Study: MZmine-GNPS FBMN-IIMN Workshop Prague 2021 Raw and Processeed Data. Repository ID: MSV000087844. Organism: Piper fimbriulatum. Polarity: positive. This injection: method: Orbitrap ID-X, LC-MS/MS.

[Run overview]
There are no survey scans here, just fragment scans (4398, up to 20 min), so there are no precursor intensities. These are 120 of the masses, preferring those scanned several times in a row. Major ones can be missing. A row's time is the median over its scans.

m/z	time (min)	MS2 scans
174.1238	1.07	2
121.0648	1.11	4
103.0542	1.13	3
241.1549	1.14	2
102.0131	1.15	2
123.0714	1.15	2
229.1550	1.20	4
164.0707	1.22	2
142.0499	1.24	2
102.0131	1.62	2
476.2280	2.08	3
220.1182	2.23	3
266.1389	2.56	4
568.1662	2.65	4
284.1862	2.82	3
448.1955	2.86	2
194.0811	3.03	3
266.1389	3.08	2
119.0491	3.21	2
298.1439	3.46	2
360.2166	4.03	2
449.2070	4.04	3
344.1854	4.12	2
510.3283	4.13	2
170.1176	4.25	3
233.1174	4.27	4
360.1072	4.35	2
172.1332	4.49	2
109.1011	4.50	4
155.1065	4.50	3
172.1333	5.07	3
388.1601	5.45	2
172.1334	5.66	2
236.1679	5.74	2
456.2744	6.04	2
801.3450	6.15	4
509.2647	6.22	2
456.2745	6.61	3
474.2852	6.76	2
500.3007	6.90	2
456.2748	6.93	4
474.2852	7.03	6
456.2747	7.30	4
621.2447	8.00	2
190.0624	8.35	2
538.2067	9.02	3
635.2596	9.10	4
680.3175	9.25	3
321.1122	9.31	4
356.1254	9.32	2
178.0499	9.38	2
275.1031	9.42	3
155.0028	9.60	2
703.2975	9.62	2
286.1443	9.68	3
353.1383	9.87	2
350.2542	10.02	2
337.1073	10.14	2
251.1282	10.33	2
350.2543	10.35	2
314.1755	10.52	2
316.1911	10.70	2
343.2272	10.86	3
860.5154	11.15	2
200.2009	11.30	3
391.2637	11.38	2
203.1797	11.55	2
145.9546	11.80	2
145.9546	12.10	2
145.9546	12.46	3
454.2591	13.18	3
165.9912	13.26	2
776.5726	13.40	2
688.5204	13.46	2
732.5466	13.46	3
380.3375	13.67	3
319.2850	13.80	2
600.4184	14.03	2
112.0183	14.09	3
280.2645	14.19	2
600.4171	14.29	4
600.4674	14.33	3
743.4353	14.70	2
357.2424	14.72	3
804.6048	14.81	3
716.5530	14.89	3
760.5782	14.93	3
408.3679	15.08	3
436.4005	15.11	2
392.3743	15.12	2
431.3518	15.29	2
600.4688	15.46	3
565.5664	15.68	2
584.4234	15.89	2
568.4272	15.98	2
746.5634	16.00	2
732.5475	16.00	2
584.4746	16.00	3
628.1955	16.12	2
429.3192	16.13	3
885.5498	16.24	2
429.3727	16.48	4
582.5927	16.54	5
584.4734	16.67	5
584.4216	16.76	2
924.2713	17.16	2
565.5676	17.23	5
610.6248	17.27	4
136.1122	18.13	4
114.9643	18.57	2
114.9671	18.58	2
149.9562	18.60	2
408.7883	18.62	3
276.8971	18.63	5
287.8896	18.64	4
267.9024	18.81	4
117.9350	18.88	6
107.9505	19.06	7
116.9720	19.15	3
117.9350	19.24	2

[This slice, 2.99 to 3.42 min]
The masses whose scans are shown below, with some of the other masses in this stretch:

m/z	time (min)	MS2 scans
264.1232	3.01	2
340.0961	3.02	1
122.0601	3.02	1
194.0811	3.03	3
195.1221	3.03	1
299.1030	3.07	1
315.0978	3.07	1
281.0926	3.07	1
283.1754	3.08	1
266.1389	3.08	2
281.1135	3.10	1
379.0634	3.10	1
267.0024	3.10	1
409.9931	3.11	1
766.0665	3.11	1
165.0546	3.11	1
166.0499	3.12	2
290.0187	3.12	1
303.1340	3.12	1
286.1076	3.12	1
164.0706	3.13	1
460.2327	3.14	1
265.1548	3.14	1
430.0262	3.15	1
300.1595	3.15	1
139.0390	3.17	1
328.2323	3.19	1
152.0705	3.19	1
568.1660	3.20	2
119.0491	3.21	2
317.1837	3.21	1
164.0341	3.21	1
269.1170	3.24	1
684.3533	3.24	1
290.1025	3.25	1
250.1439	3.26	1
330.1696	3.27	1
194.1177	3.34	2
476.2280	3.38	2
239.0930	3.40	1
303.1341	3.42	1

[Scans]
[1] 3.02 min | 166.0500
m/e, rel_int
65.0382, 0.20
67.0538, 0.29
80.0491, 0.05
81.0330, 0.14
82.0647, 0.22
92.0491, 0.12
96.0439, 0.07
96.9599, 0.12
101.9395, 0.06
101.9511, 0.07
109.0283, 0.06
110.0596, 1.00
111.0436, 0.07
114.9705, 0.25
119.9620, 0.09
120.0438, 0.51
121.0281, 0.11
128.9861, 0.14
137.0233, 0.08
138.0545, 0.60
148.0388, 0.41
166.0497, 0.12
The ion is C8H8NO3+. Estimated probability 0.99.

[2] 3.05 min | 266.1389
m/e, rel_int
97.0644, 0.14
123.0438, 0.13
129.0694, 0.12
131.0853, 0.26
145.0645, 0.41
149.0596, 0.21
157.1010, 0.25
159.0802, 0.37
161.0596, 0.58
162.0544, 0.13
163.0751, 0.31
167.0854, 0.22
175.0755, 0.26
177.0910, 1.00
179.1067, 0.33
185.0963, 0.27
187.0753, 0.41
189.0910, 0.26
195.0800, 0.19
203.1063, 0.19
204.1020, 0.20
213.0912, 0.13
The ion is C14H20NO4+. Estimated probability 0.99.

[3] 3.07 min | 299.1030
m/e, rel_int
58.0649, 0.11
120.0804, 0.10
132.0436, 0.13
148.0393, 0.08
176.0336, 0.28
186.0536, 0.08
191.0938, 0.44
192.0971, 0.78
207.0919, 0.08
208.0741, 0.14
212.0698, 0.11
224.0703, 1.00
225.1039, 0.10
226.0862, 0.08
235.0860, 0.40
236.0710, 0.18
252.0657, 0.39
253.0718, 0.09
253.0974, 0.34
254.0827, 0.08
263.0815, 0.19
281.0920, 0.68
C16H15N2O4+; most likely C16H14N2O4 as [M+H]+. No structure assigned. Estimated probability 0.95.

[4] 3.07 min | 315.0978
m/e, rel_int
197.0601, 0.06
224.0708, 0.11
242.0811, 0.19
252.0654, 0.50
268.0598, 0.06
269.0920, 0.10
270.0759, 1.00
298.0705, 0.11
C16H15N2O5+; most likely C16H14N2O5 as [M+H]+. No structure assigned. Estimated probability 0.71.
Ranked candidates for C16H14N2O5 [M+H]+: Nc1cc(O)c(O)cc1-c1cocc1-c1cc(O)c(O)cc1N (15%); Nc1ccc(NCCO)c2c1C(=O)c1c(O)ccc(O)c1C2=O (7%); NCC(=O)c1cc2c(cc1O)oc1cc(O)c(C(=O)CN)cc12 (6%); other (72%)

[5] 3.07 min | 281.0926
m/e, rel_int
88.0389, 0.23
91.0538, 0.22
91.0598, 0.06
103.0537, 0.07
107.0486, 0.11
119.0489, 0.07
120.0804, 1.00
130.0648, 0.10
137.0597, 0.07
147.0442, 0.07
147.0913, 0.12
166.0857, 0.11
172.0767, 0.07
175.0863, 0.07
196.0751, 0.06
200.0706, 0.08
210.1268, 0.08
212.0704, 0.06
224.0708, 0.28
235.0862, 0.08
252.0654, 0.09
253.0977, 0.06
Elutes with scan 3, and the two masses fit one molecule, C16H14N2O4, as [M+H]+ there and [M+H-H2O]+ here. So this ion is probably C16H13N2O3+.

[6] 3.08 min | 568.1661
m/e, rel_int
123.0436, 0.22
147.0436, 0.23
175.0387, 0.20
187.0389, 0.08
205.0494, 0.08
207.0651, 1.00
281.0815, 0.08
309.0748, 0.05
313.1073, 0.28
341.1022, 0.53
Tentative composition C25H30NO14+. Estimated probability 0.76.

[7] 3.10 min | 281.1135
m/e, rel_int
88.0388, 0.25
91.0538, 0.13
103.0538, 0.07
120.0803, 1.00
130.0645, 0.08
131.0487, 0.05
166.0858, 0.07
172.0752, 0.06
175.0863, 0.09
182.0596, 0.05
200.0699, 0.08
Putatively Asp-Phe (C13H16N2O5, [M+H]+): NC(CC(=O)O)C(O)=NC(Cc1ccccc1)C(=O)O

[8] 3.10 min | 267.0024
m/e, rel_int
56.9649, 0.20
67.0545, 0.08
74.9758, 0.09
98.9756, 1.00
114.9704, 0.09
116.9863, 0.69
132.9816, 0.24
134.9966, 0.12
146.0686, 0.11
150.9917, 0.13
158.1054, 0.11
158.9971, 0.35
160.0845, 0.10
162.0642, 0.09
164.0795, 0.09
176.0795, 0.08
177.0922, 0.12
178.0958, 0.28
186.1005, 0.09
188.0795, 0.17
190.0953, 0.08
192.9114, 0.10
Likely inorganic or metal-containing ion. Estimated probability 0.80.

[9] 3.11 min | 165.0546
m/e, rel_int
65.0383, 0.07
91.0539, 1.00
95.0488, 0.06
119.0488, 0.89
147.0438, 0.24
The ion is C9H9O3+. Estimated probability 1.00. Class: Cinnamic acids and derivatives.

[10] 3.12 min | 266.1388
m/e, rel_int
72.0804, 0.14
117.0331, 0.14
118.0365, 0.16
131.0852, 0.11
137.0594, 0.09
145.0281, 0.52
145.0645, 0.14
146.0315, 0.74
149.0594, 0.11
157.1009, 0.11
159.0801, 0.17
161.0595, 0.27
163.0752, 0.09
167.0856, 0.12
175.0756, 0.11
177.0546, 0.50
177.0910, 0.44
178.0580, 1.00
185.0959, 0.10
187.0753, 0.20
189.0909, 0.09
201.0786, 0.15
Precursor loses C3H9NO2 to 175.0756. Tentative composition C14H20NO4+. Estimated probability 0.80.

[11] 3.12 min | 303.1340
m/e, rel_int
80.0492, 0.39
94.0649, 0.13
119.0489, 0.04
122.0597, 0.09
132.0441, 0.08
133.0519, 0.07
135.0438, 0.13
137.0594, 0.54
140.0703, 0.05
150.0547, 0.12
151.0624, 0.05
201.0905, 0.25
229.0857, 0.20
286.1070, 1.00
The ion is C16H19N2O4+. Estimated probability 0.96.

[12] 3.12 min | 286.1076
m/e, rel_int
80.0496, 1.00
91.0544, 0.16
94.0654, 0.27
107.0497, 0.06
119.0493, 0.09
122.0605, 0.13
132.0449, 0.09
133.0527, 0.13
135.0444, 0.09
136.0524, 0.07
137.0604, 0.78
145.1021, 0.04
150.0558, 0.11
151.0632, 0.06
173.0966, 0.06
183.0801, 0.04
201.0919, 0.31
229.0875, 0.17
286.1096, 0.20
The ion is C16H16NO4+. This ion alone may not settle the call. Estimated probability 0.94.

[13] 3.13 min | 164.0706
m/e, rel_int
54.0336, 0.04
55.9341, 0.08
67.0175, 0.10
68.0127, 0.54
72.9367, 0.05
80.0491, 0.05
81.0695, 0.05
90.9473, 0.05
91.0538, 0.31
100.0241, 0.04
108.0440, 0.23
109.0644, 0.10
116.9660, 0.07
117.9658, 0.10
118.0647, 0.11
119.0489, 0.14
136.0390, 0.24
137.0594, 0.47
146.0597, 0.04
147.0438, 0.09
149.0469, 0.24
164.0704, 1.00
The ion is C9H10NO2+. Estimated probability 0.99.

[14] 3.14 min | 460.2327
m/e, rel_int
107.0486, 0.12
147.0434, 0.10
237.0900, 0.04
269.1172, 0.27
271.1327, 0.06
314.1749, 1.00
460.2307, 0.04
The ion is C25H34NO7+. Estimated probability 0.92.
Ranked candidates for C25H34NO7 [M]+: COc1cc2c(cc1OC1OC(C)C(O)C(O)C1O)C(Cc1ccc(O)cc1)[N+](C)(C)CC2 (in silico) (12%); COc1cc2c(cc1O)C(Cc1ccc(OC3OC(C)C(O)C(O)C3O)cc1)[N+](C)(C)CC2 (in silico) (4%); other (84%)

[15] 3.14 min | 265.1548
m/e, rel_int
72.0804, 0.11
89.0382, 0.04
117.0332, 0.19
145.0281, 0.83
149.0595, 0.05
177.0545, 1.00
Neutral formula C14H20N2O3 ([M+H]+); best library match Feruloylputrescine, SMILES COc1cc(C=CC(=O)NCCCCN)ccc1O.

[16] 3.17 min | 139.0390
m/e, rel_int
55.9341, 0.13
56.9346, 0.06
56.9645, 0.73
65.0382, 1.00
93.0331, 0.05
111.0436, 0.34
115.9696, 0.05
Precursor loses CO to 111.0436, C2H2O3 to 65.0382. Tentative composition C7H7O3+. Estimated probability 0.51.
Ranked candidates for C7H6O3 [M+H]+: 2,5-Dihydroxybenzaldehyde, O=Cc1cc(O)ccc1O (10%); other (90%)

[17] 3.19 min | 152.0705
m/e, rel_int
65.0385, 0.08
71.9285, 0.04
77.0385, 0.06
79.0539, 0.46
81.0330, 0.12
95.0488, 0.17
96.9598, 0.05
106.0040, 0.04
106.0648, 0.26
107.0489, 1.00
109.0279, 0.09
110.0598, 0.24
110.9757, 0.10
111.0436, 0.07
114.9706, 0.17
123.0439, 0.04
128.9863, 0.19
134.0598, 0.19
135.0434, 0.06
The ion is C8H10NO2+. Estimated probability 1.00.

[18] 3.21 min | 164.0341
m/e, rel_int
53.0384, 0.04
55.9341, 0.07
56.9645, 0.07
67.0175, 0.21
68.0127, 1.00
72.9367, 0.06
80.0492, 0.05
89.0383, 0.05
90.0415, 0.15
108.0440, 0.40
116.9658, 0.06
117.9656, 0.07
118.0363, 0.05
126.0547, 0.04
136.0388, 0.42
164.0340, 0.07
The ion is C8H6NO3+. Estimated probability 1.00.

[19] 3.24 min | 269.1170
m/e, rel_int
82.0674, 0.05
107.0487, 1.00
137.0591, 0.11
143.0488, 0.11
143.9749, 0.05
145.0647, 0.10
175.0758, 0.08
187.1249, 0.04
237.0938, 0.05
The ion is C17H17O3+. Estimated probability 1.00.

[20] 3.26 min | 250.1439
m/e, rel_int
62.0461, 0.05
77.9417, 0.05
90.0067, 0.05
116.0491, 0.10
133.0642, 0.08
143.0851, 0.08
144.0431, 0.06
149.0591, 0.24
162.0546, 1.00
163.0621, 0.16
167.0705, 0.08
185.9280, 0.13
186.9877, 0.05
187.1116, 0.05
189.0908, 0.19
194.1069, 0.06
The ion is C14H20NO3+. Estimated probability 0.90.

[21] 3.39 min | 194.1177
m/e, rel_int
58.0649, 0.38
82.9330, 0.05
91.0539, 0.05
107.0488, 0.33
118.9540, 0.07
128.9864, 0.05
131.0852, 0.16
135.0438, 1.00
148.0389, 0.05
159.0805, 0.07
Precursor loses C3H9N to 135.0438. Tentatively (4-carboxyphenyl)methyl-trimethylazanium, C[N+](C)(C)Cc1ccc(C(=O)O)cc1 or a related isomer (C11H16NO2, [M]+). Estimated probability 0.52.
Ranked candidates for C11H16NO2 [M]+: (4-carboxyphenyl)methyl-trimethylazanium, C[N+](C)(C)Cc1ccc(C(=O)O)cc1 (44%); (3-carboxyphenyl)methyl-trimethylazanium, C[N+](C)(C)Cc1cccc(C(=O)O)c1 (6%); other (50%)

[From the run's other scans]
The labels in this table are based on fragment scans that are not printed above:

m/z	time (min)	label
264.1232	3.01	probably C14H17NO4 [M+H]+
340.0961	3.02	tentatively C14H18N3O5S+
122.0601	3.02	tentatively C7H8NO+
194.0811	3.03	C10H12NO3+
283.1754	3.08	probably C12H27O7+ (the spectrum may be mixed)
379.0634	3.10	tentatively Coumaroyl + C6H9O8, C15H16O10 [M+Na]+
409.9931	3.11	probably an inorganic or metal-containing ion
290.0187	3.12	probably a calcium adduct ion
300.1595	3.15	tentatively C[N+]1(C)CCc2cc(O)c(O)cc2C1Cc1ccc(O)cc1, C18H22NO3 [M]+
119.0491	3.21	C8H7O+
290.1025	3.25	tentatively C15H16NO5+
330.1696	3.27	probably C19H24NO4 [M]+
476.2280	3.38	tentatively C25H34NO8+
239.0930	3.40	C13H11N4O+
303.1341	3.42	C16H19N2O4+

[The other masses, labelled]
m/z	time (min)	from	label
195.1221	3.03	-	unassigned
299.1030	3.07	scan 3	probably C16H14N2O4 [M+H]+
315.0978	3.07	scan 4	probably C16H14N2O5 [M+H]+
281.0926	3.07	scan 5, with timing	probably [M+H-H2O]+ of the molecule that gives 299.1030 (C16H14N2O4)
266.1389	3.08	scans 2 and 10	C14H20NO4+
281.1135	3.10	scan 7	putatively Asp-Phe, C13H16N2O5 [M+H]+
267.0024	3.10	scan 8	probably an inorganic or metal-containing ion
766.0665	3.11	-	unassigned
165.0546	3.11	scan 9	C9H9O3+
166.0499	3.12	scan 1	C8H8NO3+
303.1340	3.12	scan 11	C16H19N2O4+
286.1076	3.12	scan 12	probably C16H16NO4+
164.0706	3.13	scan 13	C9H10NO2+
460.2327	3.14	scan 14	C25H34NO7+
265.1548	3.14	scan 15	putatively Feruloylputrescine, C14H20N2O3 [M+H]+
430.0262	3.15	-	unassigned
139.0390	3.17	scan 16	tentatively C7H7O3+
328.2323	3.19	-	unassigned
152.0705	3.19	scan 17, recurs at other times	C8H10NO2+ (perhaps background, or a peak's tail)
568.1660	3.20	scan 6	tentatively C25H30NO14+
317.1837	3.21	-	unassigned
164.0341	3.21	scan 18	C8H6NO3+
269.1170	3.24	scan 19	C17H17O3+
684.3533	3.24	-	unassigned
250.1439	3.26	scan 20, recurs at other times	C14H20NO3+ (perhaps background, or a peak's tail)
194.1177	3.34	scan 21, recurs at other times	tentatively (4-carboxyphenyl)methyl-trimethylazanium or an isomer, C11H16NO2 [M]+, usually a lab contaminant (perhaps background, or a peak's tail)

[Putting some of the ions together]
- At 3.07 min, 2 masses probably come from one molecule, C16H14N2O4: 299.1030 [M+H]+ and 281.0926 [M+H-H2O]+.